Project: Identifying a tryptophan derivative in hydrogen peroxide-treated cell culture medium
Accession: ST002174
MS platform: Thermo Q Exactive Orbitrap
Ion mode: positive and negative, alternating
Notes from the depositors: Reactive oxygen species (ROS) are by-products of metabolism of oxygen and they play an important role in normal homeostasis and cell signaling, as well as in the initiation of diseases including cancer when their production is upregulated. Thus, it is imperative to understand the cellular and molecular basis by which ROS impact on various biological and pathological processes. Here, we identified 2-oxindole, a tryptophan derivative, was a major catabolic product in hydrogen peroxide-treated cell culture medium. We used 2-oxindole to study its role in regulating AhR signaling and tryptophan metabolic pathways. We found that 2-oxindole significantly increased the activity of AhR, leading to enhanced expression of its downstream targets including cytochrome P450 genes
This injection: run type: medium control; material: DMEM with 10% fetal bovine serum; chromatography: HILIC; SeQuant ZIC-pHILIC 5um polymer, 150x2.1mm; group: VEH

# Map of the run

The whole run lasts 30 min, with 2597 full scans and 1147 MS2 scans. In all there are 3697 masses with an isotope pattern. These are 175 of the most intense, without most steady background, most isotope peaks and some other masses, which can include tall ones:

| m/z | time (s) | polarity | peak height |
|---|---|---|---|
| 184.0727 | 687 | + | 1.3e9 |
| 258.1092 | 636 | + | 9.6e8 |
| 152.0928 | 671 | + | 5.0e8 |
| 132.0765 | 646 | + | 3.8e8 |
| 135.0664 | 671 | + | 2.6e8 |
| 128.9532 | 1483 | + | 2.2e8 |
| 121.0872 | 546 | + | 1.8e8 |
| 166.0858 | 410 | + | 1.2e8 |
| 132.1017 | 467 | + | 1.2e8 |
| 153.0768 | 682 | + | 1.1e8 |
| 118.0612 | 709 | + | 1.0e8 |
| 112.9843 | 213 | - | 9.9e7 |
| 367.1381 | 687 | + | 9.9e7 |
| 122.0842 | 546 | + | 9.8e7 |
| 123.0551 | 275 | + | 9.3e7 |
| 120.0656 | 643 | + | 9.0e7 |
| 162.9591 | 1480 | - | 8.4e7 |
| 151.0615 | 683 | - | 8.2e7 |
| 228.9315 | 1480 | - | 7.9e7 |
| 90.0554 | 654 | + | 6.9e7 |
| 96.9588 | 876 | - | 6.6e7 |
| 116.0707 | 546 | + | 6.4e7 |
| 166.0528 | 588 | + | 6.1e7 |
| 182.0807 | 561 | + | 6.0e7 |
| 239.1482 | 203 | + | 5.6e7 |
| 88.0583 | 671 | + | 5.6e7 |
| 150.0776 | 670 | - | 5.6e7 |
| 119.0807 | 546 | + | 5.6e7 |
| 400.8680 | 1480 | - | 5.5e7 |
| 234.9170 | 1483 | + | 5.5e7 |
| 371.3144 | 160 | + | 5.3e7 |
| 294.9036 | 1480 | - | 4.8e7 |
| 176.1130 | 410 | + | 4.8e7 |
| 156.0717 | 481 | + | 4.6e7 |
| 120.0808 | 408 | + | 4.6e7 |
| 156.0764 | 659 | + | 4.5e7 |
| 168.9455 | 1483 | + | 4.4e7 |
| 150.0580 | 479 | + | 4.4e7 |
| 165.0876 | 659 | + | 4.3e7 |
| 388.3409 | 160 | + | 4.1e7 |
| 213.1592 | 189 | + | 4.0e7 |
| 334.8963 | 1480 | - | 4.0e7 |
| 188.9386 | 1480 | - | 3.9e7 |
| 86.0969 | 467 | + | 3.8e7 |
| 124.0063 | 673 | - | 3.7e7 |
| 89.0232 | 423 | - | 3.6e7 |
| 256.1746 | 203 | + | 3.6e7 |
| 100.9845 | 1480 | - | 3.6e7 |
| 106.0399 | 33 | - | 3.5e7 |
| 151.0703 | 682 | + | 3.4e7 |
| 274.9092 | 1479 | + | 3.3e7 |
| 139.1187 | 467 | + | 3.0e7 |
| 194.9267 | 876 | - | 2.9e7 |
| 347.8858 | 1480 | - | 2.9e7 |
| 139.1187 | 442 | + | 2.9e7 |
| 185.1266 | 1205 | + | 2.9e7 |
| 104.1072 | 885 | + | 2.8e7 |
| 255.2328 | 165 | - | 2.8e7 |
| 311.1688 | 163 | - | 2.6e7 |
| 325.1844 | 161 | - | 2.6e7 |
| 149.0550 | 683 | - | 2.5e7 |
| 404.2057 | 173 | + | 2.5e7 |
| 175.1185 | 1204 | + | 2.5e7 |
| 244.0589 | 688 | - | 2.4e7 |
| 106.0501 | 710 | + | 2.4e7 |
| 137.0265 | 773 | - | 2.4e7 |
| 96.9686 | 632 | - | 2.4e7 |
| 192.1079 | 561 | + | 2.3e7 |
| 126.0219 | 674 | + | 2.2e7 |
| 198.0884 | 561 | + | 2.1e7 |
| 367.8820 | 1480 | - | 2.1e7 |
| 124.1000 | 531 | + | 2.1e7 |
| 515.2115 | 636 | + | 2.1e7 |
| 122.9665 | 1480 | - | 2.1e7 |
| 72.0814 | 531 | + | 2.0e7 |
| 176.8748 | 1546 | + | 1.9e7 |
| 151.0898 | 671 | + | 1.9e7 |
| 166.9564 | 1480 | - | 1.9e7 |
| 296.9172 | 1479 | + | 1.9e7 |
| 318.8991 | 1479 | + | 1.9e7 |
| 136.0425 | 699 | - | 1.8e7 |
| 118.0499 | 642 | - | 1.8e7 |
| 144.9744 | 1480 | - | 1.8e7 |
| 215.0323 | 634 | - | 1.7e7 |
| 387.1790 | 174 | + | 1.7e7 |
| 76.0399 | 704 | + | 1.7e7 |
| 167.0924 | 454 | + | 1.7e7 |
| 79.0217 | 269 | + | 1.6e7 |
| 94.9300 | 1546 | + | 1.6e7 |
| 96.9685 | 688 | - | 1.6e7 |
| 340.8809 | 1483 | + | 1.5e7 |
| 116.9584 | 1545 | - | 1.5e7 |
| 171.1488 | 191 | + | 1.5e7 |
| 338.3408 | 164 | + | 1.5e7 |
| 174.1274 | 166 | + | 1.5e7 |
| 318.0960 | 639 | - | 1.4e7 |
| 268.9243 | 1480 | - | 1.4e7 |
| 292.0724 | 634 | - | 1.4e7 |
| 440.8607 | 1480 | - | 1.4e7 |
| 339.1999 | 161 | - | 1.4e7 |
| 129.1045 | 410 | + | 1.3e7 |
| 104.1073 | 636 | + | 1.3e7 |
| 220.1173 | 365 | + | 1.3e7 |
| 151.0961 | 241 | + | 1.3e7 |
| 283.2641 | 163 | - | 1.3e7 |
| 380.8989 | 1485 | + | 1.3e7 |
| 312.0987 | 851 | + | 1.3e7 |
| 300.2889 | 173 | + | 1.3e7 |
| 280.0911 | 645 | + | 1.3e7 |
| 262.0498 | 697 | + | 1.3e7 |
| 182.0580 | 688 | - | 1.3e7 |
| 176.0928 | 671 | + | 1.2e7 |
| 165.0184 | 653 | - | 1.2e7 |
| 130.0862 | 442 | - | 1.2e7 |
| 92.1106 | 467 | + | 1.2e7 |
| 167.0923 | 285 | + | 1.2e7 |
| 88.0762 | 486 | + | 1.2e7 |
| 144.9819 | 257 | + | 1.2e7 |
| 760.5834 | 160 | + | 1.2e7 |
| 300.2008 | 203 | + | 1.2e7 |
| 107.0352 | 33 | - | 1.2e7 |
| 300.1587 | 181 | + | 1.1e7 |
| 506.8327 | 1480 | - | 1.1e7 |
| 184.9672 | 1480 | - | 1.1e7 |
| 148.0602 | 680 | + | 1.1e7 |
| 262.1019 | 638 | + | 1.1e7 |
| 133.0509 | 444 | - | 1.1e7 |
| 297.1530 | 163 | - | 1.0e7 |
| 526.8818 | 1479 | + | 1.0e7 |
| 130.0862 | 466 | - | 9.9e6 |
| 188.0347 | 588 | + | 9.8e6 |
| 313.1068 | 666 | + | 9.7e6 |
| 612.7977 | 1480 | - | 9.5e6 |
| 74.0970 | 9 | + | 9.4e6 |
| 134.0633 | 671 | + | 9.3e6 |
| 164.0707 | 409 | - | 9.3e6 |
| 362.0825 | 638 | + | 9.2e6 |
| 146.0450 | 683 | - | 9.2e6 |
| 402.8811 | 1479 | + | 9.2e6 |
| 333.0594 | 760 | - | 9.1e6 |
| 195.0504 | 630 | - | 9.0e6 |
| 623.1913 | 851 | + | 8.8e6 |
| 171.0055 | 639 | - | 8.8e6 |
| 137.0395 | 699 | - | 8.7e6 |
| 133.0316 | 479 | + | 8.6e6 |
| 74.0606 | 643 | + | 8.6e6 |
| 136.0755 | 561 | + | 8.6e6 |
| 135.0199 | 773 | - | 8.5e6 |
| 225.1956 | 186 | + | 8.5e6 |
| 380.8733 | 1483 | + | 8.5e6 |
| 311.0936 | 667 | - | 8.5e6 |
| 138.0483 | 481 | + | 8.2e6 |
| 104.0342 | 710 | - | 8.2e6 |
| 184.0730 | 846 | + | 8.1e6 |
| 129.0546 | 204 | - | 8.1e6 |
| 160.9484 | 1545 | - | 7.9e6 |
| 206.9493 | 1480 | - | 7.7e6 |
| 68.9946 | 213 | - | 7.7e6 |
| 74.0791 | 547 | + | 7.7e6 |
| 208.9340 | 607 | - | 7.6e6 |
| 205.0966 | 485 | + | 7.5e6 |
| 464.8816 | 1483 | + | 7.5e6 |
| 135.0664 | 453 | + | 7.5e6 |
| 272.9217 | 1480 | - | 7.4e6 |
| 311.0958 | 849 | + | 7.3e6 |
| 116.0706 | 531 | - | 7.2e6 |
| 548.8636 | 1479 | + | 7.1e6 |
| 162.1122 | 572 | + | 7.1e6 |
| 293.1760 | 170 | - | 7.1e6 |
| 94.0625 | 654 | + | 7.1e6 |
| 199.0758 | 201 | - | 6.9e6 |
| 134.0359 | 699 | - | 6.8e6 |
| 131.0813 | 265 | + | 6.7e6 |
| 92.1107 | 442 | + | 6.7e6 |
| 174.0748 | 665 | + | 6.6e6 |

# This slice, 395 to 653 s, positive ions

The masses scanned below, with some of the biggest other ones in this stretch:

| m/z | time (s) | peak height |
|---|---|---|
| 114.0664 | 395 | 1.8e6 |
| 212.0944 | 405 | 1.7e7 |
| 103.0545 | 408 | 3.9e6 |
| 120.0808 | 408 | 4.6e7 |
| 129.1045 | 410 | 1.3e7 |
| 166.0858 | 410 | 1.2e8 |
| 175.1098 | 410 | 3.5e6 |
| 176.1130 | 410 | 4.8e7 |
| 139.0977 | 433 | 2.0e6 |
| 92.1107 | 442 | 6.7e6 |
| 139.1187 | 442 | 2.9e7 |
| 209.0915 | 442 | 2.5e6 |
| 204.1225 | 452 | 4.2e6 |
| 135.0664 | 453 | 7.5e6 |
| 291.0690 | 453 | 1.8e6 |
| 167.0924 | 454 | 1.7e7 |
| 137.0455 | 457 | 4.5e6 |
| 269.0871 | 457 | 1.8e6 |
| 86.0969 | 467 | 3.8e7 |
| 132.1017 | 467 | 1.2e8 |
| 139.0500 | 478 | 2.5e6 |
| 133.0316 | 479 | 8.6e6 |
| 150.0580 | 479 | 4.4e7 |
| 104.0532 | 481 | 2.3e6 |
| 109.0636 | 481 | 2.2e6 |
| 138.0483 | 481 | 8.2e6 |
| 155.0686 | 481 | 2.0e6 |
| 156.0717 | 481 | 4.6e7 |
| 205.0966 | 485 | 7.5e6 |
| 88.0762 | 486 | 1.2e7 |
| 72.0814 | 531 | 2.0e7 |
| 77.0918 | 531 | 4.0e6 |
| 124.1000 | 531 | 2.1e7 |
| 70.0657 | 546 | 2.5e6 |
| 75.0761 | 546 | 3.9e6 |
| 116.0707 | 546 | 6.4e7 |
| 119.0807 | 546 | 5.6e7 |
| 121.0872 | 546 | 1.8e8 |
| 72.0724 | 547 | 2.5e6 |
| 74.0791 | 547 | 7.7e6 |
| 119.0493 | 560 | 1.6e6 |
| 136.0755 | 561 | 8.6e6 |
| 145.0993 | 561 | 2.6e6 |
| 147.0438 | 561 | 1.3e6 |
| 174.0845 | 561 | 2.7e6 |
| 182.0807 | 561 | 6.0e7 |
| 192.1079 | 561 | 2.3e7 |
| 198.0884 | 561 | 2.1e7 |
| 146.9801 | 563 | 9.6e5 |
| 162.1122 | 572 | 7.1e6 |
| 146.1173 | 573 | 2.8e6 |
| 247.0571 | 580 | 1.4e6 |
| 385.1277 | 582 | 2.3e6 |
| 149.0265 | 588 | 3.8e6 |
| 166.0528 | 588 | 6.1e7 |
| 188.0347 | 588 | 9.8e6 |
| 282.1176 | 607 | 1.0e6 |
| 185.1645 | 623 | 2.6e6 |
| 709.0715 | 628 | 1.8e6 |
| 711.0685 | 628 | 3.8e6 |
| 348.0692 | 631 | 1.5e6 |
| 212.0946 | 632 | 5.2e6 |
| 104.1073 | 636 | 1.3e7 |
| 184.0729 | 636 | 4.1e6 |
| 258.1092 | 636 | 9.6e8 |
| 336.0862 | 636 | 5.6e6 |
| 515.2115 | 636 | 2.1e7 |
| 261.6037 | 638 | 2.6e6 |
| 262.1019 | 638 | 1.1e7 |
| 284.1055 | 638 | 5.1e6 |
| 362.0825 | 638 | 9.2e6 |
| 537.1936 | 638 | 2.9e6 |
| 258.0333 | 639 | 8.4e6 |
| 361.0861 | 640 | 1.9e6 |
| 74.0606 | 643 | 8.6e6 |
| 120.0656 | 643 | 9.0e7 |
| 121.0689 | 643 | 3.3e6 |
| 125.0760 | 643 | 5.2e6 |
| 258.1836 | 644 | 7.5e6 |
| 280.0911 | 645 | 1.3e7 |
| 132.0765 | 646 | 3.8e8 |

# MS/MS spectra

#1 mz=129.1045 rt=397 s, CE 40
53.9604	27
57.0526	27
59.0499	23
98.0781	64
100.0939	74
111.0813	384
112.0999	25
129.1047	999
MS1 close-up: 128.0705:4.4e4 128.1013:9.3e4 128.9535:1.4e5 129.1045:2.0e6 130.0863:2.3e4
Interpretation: Not annotated.

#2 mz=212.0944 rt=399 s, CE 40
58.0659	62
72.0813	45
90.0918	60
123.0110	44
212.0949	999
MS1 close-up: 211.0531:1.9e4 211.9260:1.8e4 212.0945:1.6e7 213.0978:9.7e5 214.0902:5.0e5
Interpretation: Tentatively C[N+](C)(CCO)CCCS(=O)(=O)[O-] or a related isomer (C7H17NO4S, [M+H]+). (p = 0.51). Likely class: Organic sulfonic acids and derivatives.
Peak assignments:
m/z 212.0949 C7H18NO4S+ (precursor)
m/z 123.0110 C3H7O3S+ (loss of C4H11NO)
m/z 90.0918 C4H12NO+
m/z 72.0813 C4H10N+
m/z 58.0659 C3H8N+
Chance of each structure for C7H17NO4S [M+H]+:
C[N+](C)(CCO)CCCS(=O)(=O)[O-]: 0.41
none of these: 0.59

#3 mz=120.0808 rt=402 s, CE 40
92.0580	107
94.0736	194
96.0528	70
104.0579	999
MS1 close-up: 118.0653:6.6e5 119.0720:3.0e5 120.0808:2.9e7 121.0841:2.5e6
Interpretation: Ion formula C8H10N+; adduct and structure open. Possibly formed in the source. Much of the strong signal is not assigned to this ion.

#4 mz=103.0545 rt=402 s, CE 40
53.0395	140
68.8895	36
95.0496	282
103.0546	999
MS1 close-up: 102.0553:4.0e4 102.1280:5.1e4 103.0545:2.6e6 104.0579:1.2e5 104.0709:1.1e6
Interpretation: Ion formula C8H7+; adduct and structure open. A better scan would help confirm this.

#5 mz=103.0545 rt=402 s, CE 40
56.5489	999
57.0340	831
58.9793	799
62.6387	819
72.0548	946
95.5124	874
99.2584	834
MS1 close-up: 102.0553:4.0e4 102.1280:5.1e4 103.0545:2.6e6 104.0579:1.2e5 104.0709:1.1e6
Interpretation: Ion formula C8H7+; adduct and structure open. A better scan would help confirm this. Much of the strong signal is not assigned to this ion.

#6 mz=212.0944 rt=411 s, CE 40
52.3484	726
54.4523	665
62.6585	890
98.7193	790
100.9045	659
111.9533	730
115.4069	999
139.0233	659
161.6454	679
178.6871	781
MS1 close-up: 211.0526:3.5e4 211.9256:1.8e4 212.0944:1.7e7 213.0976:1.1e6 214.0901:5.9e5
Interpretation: Tentative composition C7H18NO4S+. A better scan would help confirm this. Much of the strong signal is not assigned to this ion.

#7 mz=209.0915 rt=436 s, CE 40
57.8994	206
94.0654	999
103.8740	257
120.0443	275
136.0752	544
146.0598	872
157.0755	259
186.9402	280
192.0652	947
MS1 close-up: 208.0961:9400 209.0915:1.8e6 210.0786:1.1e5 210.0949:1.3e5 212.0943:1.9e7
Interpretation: Ion formula C10H13N2O3+; adduct and structure open. A better scan would help confirm this.

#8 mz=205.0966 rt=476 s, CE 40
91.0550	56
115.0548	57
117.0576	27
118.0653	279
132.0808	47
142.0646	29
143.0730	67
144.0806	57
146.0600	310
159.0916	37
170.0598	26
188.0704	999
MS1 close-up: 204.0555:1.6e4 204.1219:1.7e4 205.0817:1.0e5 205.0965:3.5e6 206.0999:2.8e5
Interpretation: Level 2: Tryptophan | C11H12N2O2 | [M+H]+ | c1ccc2[nH]cc(CC(N)C(=O)O)c2c1. (Organoheterocyclic compounds / Indoles and derivatives).
Peak assignments:
m/z 188.0704 C11H10NO2+ (loss of NH3)
m/z 170.0598 C11H8NO+ (loss of H2O + NH3)
m/z 159.0916 C10H11N2+ tryptophan immonium
m/z 146.0600 C9H8NO+ (loss of C2H5NO)
m/z 144.0806 C10H10N+ (loss of CH3NO2)
m/z 132.0808 C9H10N+ from *Cc1c[nH]c2ccccc12
m/z 118.0653 C8H8N+ from *c1c[nH]c2ccccc12
m/z 115.0548 C9H7+ (loss of C2H6N2O2)
m/z 91.0550 C7H7+

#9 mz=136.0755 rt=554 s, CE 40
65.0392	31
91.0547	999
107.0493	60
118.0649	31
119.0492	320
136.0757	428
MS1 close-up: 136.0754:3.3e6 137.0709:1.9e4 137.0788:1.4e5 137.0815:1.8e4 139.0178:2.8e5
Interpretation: Ion formula C8H10NO+; adduct and structure open. Possibly formed in the source. (p = 1.00).
Peak assignments:
m/z 136.0757 C8H10NO+ (precursor)
m/z 119.0492 C8H7O+ (loss of NH3)
m/z 107.0493 C7H7O+ (loss of CH3N)
m/z 91.0547 C7H7+ (loss of CH3NO)

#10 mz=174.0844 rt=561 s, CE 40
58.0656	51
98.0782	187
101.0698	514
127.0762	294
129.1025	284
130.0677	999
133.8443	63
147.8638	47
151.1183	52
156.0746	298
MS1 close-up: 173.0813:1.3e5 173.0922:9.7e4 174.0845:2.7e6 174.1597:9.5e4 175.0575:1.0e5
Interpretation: Mass differences fit H2O to 156.0746.

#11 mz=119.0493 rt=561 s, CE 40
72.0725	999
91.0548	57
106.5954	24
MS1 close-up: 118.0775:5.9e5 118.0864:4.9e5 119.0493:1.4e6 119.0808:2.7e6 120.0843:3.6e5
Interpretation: Elutes with scan 9, which has this ion among its fragments, so it may be a piece broken off in the ion source. Without that clue: Tentative composition C8H7O+. Possibly formed in the source. Much of the strong signal is not assigned to this ion. The spectrum may be mixed.

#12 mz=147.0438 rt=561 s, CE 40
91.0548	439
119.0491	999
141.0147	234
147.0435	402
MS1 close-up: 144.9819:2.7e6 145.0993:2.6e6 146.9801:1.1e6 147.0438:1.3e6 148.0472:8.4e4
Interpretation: Tentative composition C9H7O2+. (p = 0.72).
Peak assignments:
m/z 147.0435 C9H7O2+ (precursor)
m/z 119.0491 C8H7O+ (loss of CO)
m/z 91.0548 C7H7+ (loss of C2O2)

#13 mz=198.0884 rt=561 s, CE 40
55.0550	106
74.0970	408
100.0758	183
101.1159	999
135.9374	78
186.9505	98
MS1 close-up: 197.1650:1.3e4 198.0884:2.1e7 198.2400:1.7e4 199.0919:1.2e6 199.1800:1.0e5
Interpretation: Ion formula C6H17NO4P+; adduct and structure open. A better scan would help confirm this. Much of the strong signal is not assigned to this ion.

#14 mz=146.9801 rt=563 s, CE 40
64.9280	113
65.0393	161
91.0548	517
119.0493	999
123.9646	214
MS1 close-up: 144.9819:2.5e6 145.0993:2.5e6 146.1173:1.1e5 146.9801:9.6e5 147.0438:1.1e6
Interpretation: Not annotated. The spectrum may be mixed.

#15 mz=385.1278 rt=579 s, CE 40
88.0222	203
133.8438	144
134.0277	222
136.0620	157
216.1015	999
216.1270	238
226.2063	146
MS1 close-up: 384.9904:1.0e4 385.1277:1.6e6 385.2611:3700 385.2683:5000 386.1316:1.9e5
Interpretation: [M+H]+ of C14H20N6O5S; best candidate, uncertain: S-adenosylhomocysteine, Nc1ncnc2c1ncn2C1OC(CSCCC(N)C(=O)O)C(O)C1O. (p = 0.62). Likely class: 5'-deoxyribonucleosides.
Peak assignments:
m/z 216.1015 C11H12N4O+•
m/z 136.0620 C5H6N5+
m/z 134.0277 C4H8NO2S+
m/z 88.0222 C3H6NS+
Chance of each structure for C14H20N6O5S [M+H]+:
S-adenosylhomocysteine, Nc1ncnc2c1ncn2C1OC(CSCCC(N)C(=O)O)C(O)C1O: 0.62
none of these: 0.38

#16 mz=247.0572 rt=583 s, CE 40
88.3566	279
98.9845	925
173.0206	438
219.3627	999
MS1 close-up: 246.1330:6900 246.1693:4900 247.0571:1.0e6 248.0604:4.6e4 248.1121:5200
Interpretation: Ion formula C6H16O8P+; adduct and structure open.

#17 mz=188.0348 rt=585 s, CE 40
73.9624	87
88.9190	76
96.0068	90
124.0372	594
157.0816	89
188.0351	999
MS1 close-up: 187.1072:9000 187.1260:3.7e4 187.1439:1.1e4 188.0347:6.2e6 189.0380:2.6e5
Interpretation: [M+Na]+ of C5H11NO3S; best candidate, uncertain: Methionine sulfoxide, C[S+]([O-])CCC(N)C(=O)O. (p = 0.58).
Peak assignments:
m/z 188.0351 C5H11NNaO3S+ (precursor)
m/z 124.0372 C4H7NNaO2+ (loss of CH4OS)
m/z 96.0068 C2H3NNaO2+ (loss of C3H8OS)
Chance of each structure for C5H11NO3S [M+Na]+:
Methionine sulfoxide, C[S+]([O-])CCC(N)C(=O)O: 0.58
none of these: 0.42

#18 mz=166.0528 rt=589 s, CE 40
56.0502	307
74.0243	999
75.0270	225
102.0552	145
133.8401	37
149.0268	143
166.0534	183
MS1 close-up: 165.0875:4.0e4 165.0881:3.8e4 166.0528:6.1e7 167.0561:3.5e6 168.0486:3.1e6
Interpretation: Comes out with scan 17, and the two masses fit one molecule, C5H11NO3S, as [M+Na]+ there and [M+H]+ here. [M+H]+, C5H11NO3S, CS(=O)CCC(N)C(=O)O, Methionine sulfoxide [level 2]. Class: Organic acids and derivatives / Carboxylic acids and derivatives.
Peak assignments:
m/z 166.0534 C5H12NO3S+ (precursor)
m/z 149.0268 C5H9O3S+ (loss of NH3)
m/z 102.0552 C4H8NO2+ from *CCC(N)C(=O)O
m/z 74.0243 C2H4NO2+ (loss of C3H8OS)
m/z 56.0502 C3H6N+

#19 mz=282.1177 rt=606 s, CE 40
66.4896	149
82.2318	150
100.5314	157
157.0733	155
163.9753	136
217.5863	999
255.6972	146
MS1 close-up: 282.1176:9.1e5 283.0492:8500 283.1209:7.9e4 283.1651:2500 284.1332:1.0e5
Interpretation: Tentative composition C10H20NO8+. Another ion of the same compound would help confirm this. Much of the strong signal is not assigned to this ion.

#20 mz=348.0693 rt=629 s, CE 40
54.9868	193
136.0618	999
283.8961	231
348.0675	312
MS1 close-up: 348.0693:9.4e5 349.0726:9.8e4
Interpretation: Tentative composition C10H15N5O7P+. (p = 0.55)

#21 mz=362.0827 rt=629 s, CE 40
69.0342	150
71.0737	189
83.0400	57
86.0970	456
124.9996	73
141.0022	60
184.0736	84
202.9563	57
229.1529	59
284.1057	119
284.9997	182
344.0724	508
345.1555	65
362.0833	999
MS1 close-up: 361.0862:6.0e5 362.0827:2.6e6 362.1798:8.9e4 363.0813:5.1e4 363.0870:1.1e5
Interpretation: Formula candidates: C12H16N3O10+, score 0.58. If right, neutral C12H15N3O10, [M+H]+. Assuming C12H16N3O10+: fragment formulas: 344.0724 C12H14N3O9+, 284.9997 C9H5N2O9+, 86.0970 C5H12N+, 69.0342 C4H5O+.

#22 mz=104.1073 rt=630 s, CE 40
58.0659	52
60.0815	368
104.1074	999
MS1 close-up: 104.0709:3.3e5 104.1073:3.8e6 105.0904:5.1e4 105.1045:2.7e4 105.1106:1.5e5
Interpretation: Tentative composition C5H14NO+. (p = 0.70).
Peak assignments:
m/z 104.1074 C5H14NO+ (precursor)
m/z 60.0815 C3H10N+ (loss of C2H4O)
m/z 58.0659 C3H8N+ (loss of C2H6O)

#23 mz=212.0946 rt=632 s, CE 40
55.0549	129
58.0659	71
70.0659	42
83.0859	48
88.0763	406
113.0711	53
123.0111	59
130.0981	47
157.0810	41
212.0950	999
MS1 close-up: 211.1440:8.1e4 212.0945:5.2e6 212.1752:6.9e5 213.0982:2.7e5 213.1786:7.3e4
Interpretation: Tentative composition C7H18NO4S+. This spectrum alone may not be enough to confirm it. (p = 0.84).
Peak assignments:
m/z 212.0950 C7H18NO4S+ (precursor)
m/z 123.0111 C3H7O3S+ (loss of C4H11NO)
m/z 88.0763 C4H10NO+
m/z 83.0859 C6H11+
m/z 70.0659 C4H8N+
m/z 58.0659 C3H8N+
m/z 55.0549 C4H7+

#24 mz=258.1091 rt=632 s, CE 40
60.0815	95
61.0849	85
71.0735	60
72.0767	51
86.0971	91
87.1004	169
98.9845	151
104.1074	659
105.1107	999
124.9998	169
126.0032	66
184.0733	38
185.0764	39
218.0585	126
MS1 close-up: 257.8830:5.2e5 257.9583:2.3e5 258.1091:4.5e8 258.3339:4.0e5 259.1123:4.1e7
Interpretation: Ion formula C8H21NO6P+; adduct and structure open. Much of the strong signal is not assigned to this ion.

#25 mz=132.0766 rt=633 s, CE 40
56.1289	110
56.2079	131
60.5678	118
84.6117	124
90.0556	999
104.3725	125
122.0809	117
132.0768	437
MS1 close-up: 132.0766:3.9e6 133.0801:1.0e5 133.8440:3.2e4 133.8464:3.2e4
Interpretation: Ion formula C4H10N3O2+; adduct and structure open. A better scan would help confirm this. (p = 0.98).
Peak assignments:
m/z 132.0768 C4H10N3O2+ (precursor)
m/z 90.0556 C3H8NO2+ (loss of CH2N2)
Chance of each structure for C4H9N3O2 [M+H]+:
Creatine, CN(CC(=O)O)C(=N)N: 0.10
none of these: 0.90

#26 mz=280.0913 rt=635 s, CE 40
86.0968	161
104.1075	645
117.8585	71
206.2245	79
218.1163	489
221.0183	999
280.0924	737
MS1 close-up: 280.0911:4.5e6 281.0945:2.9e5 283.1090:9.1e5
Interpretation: [M+Na]+ of C8H20NO6P: Glycero-3-phosphocholine, C[N+](C)(C)CCOP(=O)([O-])OCC(O)CO.

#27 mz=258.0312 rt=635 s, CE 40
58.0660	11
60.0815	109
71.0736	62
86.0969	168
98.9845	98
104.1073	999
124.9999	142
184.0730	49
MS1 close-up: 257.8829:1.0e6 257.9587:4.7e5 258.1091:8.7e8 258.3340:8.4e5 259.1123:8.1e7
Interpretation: Not annotated. The spectrum may be mixed.

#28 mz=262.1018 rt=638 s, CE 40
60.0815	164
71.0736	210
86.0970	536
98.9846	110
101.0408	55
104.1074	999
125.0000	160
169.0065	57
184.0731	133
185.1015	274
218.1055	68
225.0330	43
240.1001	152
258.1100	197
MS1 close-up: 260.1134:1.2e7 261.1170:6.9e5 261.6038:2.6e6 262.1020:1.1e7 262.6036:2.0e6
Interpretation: Likely multiply charged ion. Another ion of the same compound would help confirm this. (p = 0.90)

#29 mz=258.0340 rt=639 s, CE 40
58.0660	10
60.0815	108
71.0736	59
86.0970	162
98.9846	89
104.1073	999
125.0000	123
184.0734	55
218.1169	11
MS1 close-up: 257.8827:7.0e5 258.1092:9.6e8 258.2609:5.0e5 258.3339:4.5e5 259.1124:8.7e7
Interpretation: Not annotated. The spectrum may be mixed.

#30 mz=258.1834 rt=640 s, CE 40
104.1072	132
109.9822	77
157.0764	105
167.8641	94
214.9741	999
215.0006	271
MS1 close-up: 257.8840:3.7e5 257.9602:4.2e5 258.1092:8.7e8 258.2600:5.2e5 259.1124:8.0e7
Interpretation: Unassigned. The spectrum may be mixed.

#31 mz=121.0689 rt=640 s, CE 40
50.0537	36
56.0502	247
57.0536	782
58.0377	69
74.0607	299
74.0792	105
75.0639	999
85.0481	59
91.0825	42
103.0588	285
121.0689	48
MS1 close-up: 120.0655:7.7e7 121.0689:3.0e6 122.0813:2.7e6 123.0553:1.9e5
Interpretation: Ion formula C4H10NO3+; adduct and structure open. What was isolated is the M+1 isotope of that ion.

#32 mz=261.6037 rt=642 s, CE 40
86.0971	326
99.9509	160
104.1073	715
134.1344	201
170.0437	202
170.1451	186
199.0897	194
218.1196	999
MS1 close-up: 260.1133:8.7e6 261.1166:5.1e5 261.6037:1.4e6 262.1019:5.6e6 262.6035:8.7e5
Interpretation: No confident match or formula. The spectrum may be mixed.

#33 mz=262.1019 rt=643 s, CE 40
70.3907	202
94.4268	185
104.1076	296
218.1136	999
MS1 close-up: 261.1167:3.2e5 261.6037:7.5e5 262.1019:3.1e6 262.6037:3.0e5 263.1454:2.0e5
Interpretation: Likely multiply charged ion. Another ion of the same compound would help confirm this. (p = 0.90)

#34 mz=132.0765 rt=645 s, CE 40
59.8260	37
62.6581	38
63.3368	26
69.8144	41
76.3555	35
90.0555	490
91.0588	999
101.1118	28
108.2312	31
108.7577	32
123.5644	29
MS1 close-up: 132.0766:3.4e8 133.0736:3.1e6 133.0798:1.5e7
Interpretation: C4H10N3O2+; most likely C4H9N3O2 as [M+H]+. No structure assigned. Much of the strong signal is not assigned to this ion.

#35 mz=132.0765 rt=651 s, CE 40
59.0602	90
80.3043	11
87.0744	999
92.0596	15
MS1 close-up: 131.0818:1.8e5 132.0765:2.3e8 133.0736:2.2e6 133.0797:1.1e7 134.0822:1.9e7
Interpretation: Ion formula C4H10N3O2+; adduct and structure open. A better scan would help confirm this. Much of the strong signal is not assigned to this ion.

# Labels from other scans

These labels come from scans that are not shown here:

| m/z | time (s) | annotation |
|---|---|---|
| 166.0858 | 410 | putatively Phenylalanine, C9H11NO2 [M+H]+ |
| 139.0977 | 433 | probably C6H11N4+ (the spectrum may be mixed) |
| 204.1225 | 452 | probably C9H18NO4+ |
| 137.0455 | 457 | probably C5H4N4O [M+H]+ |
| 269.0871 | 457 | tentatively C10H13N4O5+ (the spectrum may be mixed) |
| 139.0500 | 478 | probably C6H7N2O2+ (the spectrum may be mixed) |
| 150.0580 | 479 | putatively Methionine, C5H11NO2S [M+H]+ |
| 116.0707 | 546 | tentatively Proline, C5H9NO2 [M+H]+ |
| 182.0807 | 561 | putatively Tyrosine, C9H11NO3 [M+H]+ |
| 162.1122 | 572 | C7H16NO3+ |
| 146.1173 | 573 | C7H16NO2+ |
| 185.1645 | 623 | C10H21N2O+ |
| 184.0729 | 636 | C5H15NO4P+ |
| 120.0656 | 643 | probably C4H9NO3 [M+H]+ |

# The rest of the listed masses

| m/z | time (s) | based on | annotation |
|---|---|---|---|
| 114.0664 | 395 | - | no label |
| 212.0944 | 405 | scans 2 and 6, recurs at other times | tentatively C[N+](C)(CCO)CCCS(=O)(=O)[O-] or an isomer, C7H17NO4S [M+H]+, usually a lab contaminant (perhaps background, or a peak's tail) |
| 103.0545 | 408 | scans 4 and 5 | probably C8H7+ |
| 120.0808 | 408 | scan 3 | probably C8H10N+ (the spectrum may be mixed) |
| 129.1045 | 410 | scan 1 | no label |
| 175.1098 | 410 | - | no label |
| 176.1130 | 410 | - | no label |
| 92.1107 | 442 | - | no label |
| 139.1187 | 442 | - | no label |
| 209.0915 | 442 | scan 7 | probably C10H13N2O3+ |
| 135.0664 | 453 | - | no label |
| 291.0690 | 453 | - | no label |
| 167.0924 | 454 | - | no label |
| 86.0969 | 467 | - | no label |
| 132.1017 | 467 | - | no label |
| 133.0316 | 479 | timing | probably [M+H-NH3]+ of the molecule that gives 150.0580 (putatively Methionine) |
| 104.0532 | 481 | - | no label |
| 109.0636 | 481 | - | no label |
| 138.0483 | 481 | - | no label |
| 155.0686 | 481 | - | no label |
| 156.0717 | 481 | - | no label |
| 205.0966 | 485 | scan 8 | putatively Tryptophan, C11H12N2O2 [M+H]+ |
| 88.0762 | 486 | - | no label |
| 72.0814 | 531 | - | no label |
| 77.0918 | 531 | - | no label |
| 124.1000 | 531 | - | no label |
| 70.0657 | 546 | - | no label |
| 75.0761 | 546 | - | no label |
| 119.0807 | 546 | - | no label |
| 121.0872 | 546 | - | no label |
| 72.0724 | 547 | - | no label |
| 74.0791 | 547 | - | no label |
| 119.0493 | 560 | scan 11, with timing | C8H7O+, probably an in-source fragment of the molecule that gives 136.0755 (C8H10NO+) |
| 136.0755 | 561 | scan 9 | C8H10NO+ |
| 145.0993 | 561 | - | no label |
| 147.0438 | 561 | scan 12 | tentatively C9H7O2+ |
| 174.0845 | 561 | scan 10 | no label |
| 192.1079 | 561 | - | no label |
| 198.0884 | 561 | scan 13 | probably C6H17NO4P+ (the spectrum may be mixed) |
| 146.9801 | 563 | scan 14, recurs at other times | no label (perhaps background, or a peak's tail) |
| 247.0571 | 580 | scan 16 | probably C6H16O8P+ |
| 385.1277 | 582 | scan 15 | tentatively S-adenosylhomocysteine, C14H20N6O5S [M+H]+ |
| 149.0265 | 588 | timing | probably [M+H-NH3]+ of the molecule that gives 166.0528 (putatively Methionine sulfoxide) |
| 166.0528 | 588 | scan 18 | putatively Methionine sulfoxide, C5H11NO3S [M+H]+ |
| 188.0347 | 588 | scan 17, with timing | probably [M+Na]+ of the molecule that gives 166.0528 (putatively Methionine sulfoxide) |
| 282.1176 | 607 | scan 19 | tentatively C10H20NO8+ (the spectrum may be mixed) |
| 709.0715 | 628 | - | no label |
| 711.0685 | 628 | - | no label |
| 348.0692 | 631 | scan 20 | tentatively C10H15N5O7P+ |
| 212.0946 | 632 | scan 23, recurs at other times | tentatively C7H18NO4S+ (perhaps background, or a peak's tail) |
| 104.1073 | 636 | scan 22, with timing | C5H14NO+, probably an in-source fragment of the molecule that gives 258.1092 (C8H20NO6P) |
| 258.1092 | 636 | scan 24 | probably C8H21NO6P+ (the spectrum may be mixed), which with 515.2115, 537.1936 and 104.1073 fits [M+H]+ of C8H20NO6P |
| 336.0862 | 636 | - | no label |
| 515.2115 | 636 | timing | probably [2M+H]+ of the molecule that gives 258.1092 (C8H20NO6P) |
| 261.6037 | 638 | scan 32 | no label |
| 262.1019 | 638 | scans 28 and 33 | probably a multiply charged ion |
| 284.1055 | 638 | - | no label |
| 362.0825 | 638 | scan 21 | no label |
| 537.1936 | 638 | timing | probably [2M+Na]+ of the molecule that gives 258.1092 (C8H20NO6P) |
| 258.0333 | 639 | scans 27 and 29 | no label |
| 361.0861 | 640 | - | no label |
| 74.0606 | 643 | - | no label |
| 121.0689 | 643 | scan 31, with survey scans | probably an isotope peak of 120.0656 |
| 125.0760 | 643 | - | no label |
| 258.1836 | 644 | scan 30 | no label |
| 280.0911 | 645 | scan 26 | likely Glycero-3-phosphocholine, C8H20NO6P [M+Na]+ |
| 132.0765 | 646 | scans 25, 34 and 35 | probably C4H9N3O2 [M+H]+ (the spectrum may be mixed) |

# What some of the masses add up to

- At 479 s, 2 masses probably come from one molecule, putatively Methionine (C5H11NO2S): 150.0580 [M+H]+ and 133.0316 [M+H-NH3]+.
- At 588 s, 3 masses probably come from one molecule, putatively Methionine sulfoxide (C5H11NO3S): 166.0528 [M+H]+, 188.0347 [M+Na]+ and 149.0265 [M+H-NH3]+.
- At 636 s, 4 masses probably come from one molecule, C8H20NO6P: 258.1092 [M+H]+, 515.2115 [2M+H]+, 537.1936 [2M+Na]+ and 104.1073 fragment.